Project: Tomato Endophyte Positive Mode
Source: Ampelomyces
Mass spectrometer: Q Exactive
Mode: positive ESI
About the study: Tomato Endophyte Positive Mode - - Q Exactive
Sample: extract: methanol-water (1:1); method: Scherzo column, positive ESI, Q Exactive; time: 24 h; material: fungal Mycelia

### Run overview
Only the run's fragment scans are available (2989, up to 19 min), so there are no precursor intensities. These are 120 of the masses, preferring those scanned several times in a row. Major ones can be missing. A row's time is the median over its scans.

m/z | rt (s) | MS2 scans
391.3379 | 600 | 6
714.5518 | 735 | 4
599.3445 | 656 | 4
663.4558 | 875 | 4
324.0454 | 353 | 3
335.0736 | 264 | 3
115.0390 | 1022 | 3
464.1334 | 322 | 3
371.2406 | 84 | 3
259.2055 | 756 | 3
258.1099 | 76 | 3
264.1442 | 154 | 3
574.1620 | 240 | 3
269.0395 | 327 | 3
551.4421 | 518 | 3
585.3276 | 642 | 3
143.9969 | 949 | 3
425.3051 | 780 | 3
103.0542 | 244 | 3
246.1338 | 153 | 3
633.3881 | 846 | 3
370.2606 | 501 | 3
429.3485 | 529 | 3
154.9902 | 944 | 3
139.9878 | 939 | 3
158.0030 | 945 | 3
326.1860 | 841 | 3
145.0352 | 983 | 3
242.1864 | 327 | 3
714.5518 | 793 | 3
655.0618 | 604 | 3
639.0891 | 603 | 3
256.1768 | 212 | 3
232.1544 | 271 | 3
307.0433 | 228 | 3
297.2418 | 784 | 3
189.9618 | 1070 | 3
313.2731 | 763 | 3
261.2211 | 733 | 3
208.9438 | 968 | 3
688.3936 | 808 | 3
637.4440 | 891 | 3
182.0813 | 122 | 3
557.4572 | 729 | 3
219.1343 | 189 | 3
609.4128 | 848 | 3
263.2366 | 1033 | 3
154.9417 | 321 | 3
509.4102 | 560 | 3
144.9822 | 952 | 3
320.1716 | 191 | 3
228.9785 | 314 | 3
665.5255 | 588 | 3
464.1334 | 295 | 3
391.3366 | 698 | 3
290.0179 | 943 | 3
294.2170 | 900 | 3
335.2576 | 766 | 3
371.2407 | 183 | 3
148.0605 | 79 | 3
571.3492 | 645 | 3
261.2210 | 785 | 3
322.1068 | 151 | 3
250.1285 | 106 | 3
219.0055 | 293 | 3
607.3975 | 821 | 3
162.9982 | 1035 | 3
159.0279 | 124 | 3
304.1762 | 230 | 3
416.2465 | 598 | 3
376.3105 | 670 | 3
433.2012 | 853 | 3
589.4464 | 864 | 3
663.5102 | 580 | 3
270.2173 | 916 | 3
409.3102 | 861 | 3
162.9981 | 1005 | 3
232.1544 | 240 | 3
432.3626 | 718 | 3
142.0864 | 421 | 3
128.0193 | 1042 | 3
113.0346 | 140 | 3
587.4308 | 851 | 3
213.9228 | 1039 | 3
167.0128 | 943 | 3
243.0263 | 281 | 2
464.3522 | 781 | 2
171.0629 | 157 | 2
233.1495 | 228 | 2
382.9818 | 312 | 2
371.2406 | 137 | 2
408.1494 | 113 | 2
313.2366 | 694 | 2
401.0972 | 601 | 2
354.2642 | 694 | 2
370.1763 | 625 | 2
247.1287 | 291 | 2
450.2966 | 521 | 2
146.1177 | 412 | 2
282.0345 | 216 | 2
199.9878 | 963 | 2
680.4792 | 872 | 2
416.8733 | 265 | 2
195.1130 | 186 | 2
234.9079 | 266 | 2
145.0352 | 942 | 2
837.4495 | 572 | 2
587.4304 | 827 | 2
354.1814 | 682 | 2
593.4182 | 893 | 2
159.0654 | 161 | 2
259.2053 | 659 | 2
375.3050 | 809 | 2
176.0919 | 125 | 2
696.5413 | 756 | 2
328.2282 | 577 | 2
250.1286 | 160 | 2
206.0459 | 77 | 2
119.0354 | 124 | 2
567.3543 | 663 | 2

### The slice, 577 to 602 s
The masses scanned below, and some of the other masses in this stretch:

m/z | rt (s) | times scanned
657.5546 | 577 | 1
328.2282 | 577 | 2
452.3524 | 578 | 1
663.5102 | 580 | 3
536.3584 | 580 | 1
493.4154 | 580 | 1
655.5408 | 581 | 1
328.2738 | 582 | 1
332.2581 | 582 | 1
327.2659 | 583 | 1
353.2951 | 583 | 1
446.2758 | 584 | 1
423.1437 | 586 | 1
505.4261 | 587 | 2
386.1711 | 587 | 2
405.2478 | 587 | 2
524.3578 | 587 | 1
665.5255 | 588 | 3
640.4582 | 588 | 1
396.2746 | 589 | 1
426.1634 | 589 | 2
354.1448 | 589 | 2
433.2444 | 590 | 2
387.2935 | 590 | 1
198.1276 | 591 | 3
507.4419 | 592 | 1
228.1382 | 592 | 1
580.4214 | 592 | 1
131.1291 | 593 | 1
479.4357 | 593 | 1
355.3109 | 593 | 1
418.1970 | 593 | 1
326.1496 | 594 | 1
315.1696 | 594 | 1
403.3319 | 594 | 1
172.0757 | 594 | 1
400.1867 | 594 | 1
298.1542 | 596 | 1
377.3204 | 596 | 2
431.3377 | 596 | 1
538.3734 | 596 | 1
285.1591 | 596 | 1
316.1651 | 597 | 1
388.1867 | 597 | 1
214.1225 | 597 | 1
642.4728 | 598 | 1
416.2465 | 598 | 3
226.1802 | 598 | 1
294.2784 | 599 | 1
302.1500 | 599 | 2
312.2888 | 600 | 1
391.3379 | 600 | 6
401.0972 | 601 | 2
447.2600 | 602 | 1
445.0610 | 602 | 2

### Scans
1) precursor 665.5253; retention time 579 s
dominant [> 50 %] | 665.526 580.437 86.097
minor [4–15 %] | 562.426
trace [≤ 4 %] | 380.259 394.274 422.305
Tentative composition C42H69N2O4+. Confidence 0.64.
Peaks:
- 665.526: C42H69N2O4+ precursor
- 580.437: C37H58NO4+
- 562.426: C37H56NO3+
- 86.097: C5H12N+
Chance of each structure for C42H68N2O4 [M+H]+:
- 0.17 CNC(C)(C)CNCCC12CCC3C(CCC4C3(C)CCC3C(C)C(CC(=O)C5CC(C(=O)O)C5C)CCC34C)C1=C(C(C)C)C(=O)C2
- 0.05 CNC(C)(C)CNCCC12CCC3C(CCC4C3CCC3C(C)(C)C(CC(=O)C5CC(C(=O)O)C5C)CCC43C)C1=C(C(C)C)C(=O)C2
- 0.78 other

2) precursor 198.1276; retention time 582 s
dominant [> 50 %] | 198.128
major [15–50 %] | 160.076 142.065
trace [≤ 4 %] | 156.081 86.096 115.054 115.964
Composition C14H16N+; not identified further.

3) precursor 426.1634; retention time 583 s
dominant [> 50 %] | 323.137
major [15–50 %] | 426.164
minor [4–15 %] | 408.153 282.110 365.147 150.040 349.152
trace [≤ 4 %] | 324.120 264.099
C20H25N3NaO6+; most likely C20H25N3O6 as [M+Na]+. No structure assigned. Confidence 0.98.
Peaks:
- 426.164: C20H25N3NaO6+ precursor
- 408.153: C20H23N3NaO5+
- 365.147: C19H22N2NaO4+
- 349.152: C19H22N2NaO3+
- 323.137: C17H20N2NaO3+
- 150.040: C4H8NO5+

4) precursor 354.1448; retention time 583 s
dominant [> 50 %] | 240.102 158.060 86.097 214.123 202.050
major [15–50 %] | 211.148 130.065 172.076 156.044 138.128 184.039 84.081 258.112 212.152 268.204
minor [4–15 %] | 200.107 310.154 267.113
C19H20N3O4+; most likely C19H19N3O4 as [M+H]+. No structure assigned. Confidence 0.78.
Peaks:
- 310.154: C18H20N3O2+
- 267.113: C16H15N2O2+
- 258.112: C15H16NO3+
- 240.102: C15H14NO2+
- 214.123: C14H16NO+
- 211.148: C16H19+
- 202.050: C11H8NO3+
- 200.107: C13H14NO+
- 184.039: C11H6NO2+
- 172.076: C11H10NO+
- 158.060: C10H8NO+
- 156.044: C10H6NO+
- 130.065: C9H8N+
- 86.097: C5H12N+
- 84.081: C5H10N+

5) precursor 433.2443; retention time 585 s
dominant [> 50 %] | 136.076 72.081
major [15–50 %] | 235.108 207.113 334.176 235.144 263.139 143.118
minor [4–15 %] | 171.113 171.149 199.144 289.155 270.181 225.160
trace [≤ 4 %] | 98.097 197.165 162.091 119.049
C22H33N4O5+; most likely C22H32N4O5 as [M+H]+. No structure assigned. Confidence 0.97.
Peaks:
- 334.176: C17H24N3O4+
- 289.155: C16H21N2O3+
- 270.181: C13H24N3O3+
- 263.139: C14H19N2O3+
- 235.144: C13H19N2O2+
- 235.108: C12H15N2O3+
- 225.160: C12H21N2O2+
- 207.113: C11H15N2O2+
- 199.144: C10H19N2O2+
- 171.149: C9H19N2O+
- 171.113: C8H15N2O2+
- 143.118: C7H15N2O+
- 136.076: C8H10NO+
- 72.081: C4H10N+
Chance of each structure for C22H32N4O5 [M+H]+:
- 0.09 CC1NC(=O)C(Cc2ccc(O)cc2)NC(=O)C(C(C)C)NC(=O)C(C(C)C)NC1=O (in silico)
- 0.08 CC1NC(=O)C(C(C)C)NC(=O)C(C(C)C)NC(=O)C(Cc2ccc(O)cc2)NC1=O (in silico)
- 0.83 other

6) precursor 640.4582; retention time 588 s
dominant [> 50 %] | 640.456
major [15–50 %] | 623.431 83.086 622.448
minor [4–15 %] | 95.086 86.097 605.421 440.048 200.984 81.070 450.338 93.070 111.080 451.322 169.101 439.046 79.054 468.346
Tentative composition C39H62NO6+. Confidence 0.80.
Peaks:
- 640.456: C39H62NO6+ precursor
- 623.431: C39H59O6+
- 622.448: C39H60NO5+
- 605.421: C39H57O5+
- 468.346: C30H46NO3+
- 451.322: C30H43O3+
- 450.338: C30H44NO2+
- 169.101: C13H13+
- 111.080: C7H11O+
- 95.086: C7H11+
- 93.070: C7H9+
- 86.097: C5H12N+
- 83.086: C6H11+
- 81.070: C6H9+
- 79.054: C6H7+

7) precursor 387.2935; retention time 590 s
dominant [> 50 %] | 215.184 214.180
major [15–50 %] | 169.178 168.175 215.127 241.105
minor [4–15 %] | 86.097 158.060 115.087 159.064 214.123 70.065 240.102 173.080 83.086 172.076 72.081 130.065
Fragments with one fitting formula: 168.175 C11H22N+, 115.087 C5H11N2O+, 86.097 C5H12N+, 83.086 C6H11+, 70.065 C4H8N+.

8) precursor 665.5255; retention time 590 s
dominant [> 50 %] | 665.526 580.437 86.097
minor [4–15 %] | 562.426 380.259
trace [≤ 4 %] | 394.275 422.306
Tentative composition C42H69N2O4+. Confidence 0.64.
Peaks:
- 665.526: C42H69N2O4+ precursor
- 580.437: C37H58NO4+
- 562.426: C37H56NO3+
- 380.259: C25H34NO2+
- 86.097: C5H12N+
Chance of each structure for C42H68N2O4 [M+H]+:
- 0.17 CNC(C)(C)CNCCC12CCC3C(CCC4C3(C)CCC3C(C)C(CC(=O)C5CC(C(=O)O)C5C)CCC34C)C1=C(C(C)C)C(=O)C2
- 0.05 CNC(C)(C)CNCCC12CCC3C(CCC4C3CCC3C(C)(C)C(CC(=O)C5CC(C(=O)O)C5C)CCC43C)C1=C(C(C)C)C(=O)C2
- 0.78 other

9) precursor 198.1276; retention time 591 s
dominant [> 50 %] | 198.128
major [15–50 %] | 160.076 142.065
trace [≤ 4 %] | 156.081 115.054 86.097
Composition C14H16N+; not identified further.

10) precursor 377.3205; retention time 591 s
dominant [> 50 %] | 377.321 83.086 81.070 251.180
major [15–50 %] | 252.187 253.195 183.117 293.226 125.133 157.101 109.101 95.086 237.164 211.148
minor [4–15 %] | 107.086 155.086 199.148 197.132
Composition C28H41+; not identified further. Confidence 0.94. Class: Steroids and steroid derivatives.
Peaks:
- 377.321: C28H41+ precursor
- 293.226: C22H29+
- 253.195: C19H25+
- 252.187: C19H24+•
- 251.180: C19H23+
- 237.164: C18H21+
- 211.148: C16H19+
- 199.148: C15H19+
- 197.132: C15H17+
- 183.117: C14H15+
- 157.101: C12H13+
- 155.086: C12H11+
- 125.133: C9H17+
- 109.101: C8H13+
- 107.086: C8H11+
- 95.086: C7H11+
- 83.086: C6H11+
- 81.070: C6H9+
Chance of each structure:
- 0.10 CC(C)C(C)C=CC(C)C1CCC2C3=CC=C4C=CCCC4(C)C3=CCC21C as [M+H]+
- 0.03 1alpha-hydroxyvitamin D2, C=C1C(=CC=C2CCCC3(C)C2CCC3C(C)C=CC(C)C(C)C)CC(O)CC1O as [M+H-2H2O]+
- 0.87 other

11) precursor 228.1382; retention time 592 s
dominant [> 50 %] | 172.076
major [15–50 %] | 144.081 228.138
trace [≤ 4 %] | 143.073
Composition C15H18NO+; not identified further. Confidence 0.99.
Peaks:
- 228.138: C15H18NO+ precursor
- 172.076: C11H10NO+
- 144.081: C10H10N+

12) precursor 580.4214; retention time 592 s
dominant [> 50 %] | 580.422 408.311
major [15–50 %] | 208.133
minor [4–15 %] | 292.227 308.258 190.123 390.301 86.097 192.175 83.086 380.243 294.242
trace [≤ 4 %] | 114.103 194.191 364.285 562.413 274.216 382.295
Ion C33H58NO7+; neutral C33H57NO7, RDBE 6; structure open.
Peaks:
- 580.422: C33H58NO7+ precursor
- 562.413: C33H56NO6+
- 408.311: C24H42NO4+
- 390.301: C24H40NO3+
- 382.295: C22H40NO4+
- 380.243: C21H34NO5+
- 364.285: C22H38NO3+
- 308.258: C19H34NO2+
- 294.242: C18H32NO2+
- 292.227: C18H30NO2+
- 274.216: C18H28NO+
- 208.133: C12H18NO2+
- 194.191: C13H24N+
- 192.175: C13H22N+
- 190.123: C12H16NO+
- 86.097: C5H12N+
- 83.086: C6H11+

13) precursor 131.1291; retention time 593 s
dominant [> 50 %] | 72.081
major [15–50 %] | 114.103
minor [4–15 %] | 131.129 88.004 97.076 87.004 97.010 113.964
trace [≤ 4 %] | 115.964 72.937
Tentative composition C5H15N4+. This spectrum alone may not be enough to confirm it. Confidence 0.80.
Peaks:
- 131.129: C5H15N4+ precursor
- 114.103: C5H12N3+
- 72.081: C4H10N+
Chance of each structure for C5H14N4 [M+H]+:
- 0.26 Agmatine, N=C(N)NCCCCN
- 0.74 other

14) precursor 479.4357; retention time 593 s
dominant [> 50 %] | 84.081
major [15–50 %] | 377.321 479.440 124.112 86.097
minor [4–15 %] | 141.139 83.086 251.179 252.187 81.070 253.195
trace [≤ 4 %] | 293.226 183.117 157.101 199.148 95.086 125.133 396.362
Best formula C33H54N2 as [M+H]+; not identified further.
Peaks:
- 479.440: C33H55N2+ precursor
- 377.321: C28H41+
- 253.195: C19H25+
- 251.179: C19H23+
- 141.139: C8H17N2+
- 124.112: C8H14N+
- 86.097: C5H12N+
- 84.081: C5H10N+
- 83.086: C6H11+
- 81.070: C6H9+

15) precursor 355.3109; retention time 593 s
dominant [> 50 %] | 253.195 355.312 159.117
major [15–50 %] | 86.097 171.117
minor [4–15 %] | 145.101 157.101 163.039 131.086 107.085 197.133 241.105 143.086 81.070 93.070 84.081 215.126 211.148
Tentative composition C24H39N2+. Confidence 0.70.
Peaks:
- 355.312: C24H39N2+ precursor
- 253.195: C19H25+
- 211.148: C16H19+
- 197.133: C15H17+
- 171.117: C13H15+
- 159.117: C12H15+
- 157.101: C12H13+
- 145.101: C11H13+
- 143.086: C11H11+
- 131.086: C10H11+
- 107.085: C8H11+
- 93.070: C7H9+
- 86.097: C5H12N+
- 84.081: C5H10N+
- 81.070: C6H9+

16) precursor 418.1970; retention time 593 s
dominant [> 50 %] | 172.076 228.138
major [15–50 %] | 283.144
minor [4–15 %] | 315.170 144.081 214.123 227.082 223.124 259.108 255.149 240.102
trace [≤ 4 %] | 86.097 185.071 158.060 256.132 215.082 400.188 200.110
C21H28N3O6+; most likely C21H27N3O6 as [M+H]+. No structure assigned. Confidence 0.77.
Peaks:
- 315.170: C18H23N2O3+
- 283.144: C17H19N2O2+
- 259.108: C14H15N2O3+
- 255.149: C16H19N2O+
- 240.102: C15H14NO2+
- 228.138: C15H18NO+
- 227.082: C13H11N2O2+
- 223.124: C15H15N2+
- 214.123: C14H16NO+
- 172.076: C11H10NO+
- 144.081: C10H10N+

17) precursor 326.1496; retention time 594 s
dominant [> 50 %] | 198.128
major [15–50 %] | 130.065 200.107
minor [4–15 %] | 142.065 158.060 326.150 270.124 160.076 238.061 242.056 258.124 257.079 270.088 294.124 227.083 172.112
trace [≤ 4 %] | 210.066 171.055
C18H20N3O3+; most likely C18H19N3O3 as [M+H]+. No structure assigned. Confidence 0.95.
Peaks:
- 326.150: C18H20N3O3+ precursor
- 294.124: C17H16N3O2+
- 270.124: C15H16N3O2+
- 270.088: C14H12N3O3+
- 258.124: C14H16N3O2+
- 242.056: C12H8N3O3+
- 238.061: C13H8N3O2+
- 200.107: C13H14NO+
- 198.128: C14H16N+
- 172.112: C12H14N+
- 160.076: C10H10NO+
- 158.060: C10H8NO+
- 142.065: C10H8N+
- 130.065: C9H8N+

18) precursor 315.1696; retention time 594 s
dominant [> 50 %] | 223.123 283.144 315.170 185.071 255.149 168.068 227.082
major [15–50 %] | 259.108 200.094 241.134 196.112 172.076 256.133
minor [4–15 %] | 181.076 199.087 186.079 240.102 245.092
Reads as calcium adduct ion (CaC12H27N4O3+). Confidence 0.69.

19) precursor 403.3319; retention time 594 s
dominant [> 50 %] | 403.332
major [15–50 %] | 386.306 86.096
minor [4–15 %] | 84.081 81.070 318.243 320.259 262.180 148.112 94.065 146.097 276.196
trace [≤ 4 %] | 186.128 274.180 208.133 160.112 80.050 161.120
Composition C25H43N2O2+; not identified further. Confidence 0.94.
Peaks:
- 403.332: C25H43N2O2+ precursor
- 386.306: C25H40NO2+
- 320.259: C20H34NO2+
- 318.243: C20H32NO2+
- 276.196: C17H26NO2+
- 274.180: C17H24NO2+
- 262.180: C16H24NO2+
- 208.133: C12H18NO2+
- 186.128: C13H16N+
- 160.112: C11H14N+
- 148.112: C10H14N+
- 146.097: C10H12N+
- 94.065: C6H8N+
- 86.096: C5H12N+
- 84.081: C5H10N+
- 81.070: C6H9+
- 80.050: C5H6N+

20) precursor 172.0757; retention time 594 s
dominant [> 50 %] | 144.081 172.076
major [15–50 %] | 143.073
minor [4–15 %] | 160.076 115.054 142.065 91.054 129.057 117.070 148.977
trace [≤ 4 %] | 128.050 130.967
Composition C11H10NO+; not identified further. Confidence 1.00.
Peaks:
- 172.076: C11H10NO+ precursor
- 144.081: C10H10N+
- 143.073: C10H9N+•
- 142.065: C10H8N+
- 117.070: C9H9+
- 115.054: C9H7+
- 91.054: C7H7+

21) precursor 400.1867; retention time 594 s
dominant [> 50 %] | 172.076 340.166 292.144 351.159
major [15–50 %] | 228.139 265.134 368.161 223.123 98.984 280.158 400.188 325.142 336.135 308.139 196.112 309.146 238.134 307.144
C21H26N3O5+; most likely C21H25N3O5 as [M+H]+. No structure assigned. Confidence 0.74.
Peaks:
- 400.188: C21H26N3O5+ precursor
- 368.161: C20H22N3O4+
- 351.159: C20H21N3O3+•
- 340.166: C19H22N3O3+
- 336.135: C19H18N3O3+
- 325.142: C18H19N3O3+•
- 309.146: C18H19N3O2+•
- 308.139: C18H18N3O2+
- 307.144: C19H19N2O2+
- 292.144: C18H18N3O+
- 280.158: C18H20N2O+•
- 265.134: C17H17N2O+
- 238.134: C15H16N3+
- 228.139: C15H18NO+
- 223.123: C15H15N2+
- 196.112: C14H14N+
- 172.076: C11H10NO+

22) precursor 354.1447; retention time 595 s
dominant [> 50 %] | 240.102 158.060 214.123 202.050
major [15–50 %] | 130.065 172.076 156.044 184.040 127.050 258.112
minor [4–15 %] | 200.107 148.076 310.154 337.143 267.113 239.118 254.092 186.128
C19H20N3O4+; most likely C19H19N3O4 as [M+H]+. No structure assigned. Confidence 0.81.
Peaks:
- 337.143: C19H19N3O3+•
- 310.154: C18H20N3O2+
- 267.113: C16H15N2O2+
- 258.112: C15H16NO3+
- 254.092: C14H12N3O2+
- 240.102: C15H14NO2+
- 239.118: C15H15N2O+
- 214.123: C14H16NO+
- 202.050: C11H8NO3+
- 200.107: C13H14NO+
- 186.128: C13H16N+
- 184.040: C11H6NO2+
- 172.076: C11H10NO+
- 158.060: C10H8NO+
- 156.044: C10H6NO+
- 148.076: C9H10NO+
- 130.065: C9H8N+
- 127.050: C5H7N2O2+

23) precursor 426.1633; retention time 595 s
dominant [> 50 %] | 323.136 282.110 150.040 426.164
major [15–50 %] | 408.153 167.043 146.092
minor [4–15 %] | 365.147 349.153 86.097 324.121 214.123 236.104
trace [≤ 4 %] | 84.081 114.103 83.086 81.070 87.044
C20H25N3NaO6+; most likely C20H25N3O6 as [M+Na]+. No structure assigned. Confidence 0.97.
Peaks:
- 426.164: C20H25N3NaO6+ precursor
- 408.153: C20H23N3NaO5+
- 365.147: C19H22N2NaO4+
- 349.153: C19H22N2NaO3+
- 323.136: C17H20N2NaO3+
- 236.104: C14H15NNaO+
- 214.123: C14H16NO+
- 167.043: C5H8N2NaO3+
- 150.040: C4H8NO5+
- 146.092: C5H12N3O2+
- 86.097: C5H12N+

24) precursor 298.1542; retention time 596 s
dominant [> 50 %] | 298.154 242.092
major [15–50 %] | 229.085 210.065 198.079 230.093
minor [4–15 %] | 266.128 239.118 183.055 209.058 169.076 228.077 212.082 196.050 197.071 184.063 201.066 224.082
Reads as metal adduct ion. Confidence 0.56.

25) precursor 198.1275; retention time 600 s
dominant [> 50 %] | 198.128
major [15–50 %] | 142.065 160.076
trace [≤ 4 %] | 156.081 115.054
Composition C14H16N+; not identified further. Confidence 0.99.
Peaks:
- 198.128: C14H16N+ precursor
- 156.081: C11H10N+
- 142.065: C10H8N+

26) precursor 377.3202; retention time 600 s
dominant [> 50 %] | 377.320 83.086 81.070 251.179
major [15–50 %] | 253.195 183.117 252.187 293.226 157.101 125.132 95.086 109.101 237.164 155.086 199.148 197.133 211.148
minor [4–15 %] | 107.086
Composition C28H41+; not identified further. Confidence 0.94. Class: Steroids and steroid derivatives.
Peaks:
- 377.320: C28H41+ precursor
- 293.226: C22H29+
- 253.195: C19H25+
- 252.187: C19H24+•
- 251.179: C19H23+
- 237.164: C18H21+
- 211.148: C16H19+
- 199.148: C15H19+
- 197.133: C15H17+
- 183.117: C14H15+
- 157.101: C12H13+
- 155.086: C12H11+
- 125.132: C9H17+
- 109.101: C8H13+
- 107.086: C8H11+
- 95.086: C7H11+
- 83.086: C6H11+
- 81.070: C6H9+
Chance of each structure:
- 0.10 CC(C)C(C)C=CC(C)C1CCC2C3=CC=C4C=CCCC4(C)C3=CCC21C as [M+H]+
- 0.03 1alpha-hydroxyvitamin D2, C=C1C(=CC=C2CCCC3(C)C2CCC3C(C)C=CC(C)C(C)C)CC(O)CC1O as [M+H-2H2O]+
- 0.87 other

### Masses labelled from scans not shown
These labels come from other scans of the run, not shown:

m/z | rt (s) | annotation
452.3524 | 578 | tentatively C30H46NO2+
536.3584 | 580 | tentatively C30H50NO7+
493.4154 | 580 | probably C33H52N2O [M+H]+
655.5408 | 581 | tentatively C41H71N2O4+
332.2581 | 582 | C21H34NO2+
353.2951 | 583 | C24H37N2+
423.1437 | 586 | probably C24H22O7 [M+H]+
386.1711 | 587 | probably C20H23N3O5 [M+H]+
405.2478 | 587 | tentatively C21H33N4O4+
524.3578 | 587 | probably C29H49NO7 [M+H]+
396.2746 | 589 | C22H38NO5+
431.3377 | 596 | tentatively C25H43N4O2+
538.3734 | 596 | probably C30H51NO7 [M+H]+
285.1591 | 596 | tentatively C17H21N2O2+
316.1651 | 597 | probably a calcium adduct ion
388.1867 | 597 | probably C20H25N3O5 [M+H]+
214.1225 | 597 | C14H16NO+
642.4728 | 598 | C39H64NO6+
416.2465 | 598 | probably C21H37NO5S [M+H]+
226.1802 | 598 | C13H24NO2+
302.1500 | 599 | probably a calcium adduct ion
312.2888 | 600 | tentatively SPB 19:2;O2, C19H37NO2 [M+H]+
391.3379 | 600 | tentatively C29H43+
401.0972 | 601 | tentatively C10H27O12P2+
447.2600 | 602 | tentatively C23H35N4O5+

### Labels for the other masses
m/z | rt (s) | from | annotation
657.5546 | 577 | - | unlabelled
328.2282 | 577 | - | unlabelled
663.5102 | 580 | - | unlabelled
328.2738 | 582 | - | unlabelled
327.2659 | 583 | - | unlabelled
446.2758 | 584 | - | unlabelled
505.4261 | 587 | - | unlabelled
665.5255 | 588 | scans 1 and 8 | tentatively C42H69N2O4+
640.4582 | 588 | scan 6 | tentatively C39H62NO6+
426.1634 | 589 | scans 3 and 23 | probably C20H25N3O6 [M+Na]+
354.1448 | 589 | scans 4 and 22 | probably C19H19N3O4 [M+H]+
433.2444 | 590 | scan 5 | probably C22H32N4O5 [M+H]+
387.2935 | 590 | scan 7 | unlabelled
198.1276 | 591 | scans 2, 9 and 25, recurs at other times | probably C14H16N+ (perhaps background, or a peak's tail)
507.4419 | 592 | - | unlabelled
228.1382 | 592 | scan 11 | C15H18NO+
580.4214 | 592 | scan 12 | C33H58NO7+
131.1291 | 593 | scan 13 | tentatively C5H15N4+
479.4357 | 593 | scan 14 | probably C33H54N2 [M+H]+
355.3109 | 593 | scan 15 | tentatively C24H39N2+
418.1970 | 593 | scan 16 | probably C21H27N3O6 [M+H]+
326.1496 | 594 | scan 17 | probably C18H19N3O3 [M+H]+
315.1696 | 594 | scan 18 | probably a calcium adduct ion
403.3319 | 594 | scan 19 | C25H43N2O2+
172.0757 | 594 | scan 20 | C11H10NO+
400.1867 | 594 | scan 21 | probably C21H25N3O5 [M+H]+
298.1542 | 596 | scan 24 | probably a metal adduct ion
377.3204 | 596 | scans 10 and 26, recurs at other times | C28H41+ (perhaps background, or a peak's tail)
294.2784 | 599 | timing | probably [M+H-H2O]+ of the molecule that gives 312.2888 (tentatively SPB 19:2;O2)
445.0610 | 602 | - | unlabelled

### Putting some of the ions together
- At 600 s, 2 masses probably come from one molecule, tentatively SPB 19:2;O2 (C19H37NO2): 312.2888 [M+H]+ and 294.2784 [M+H-H2O]+.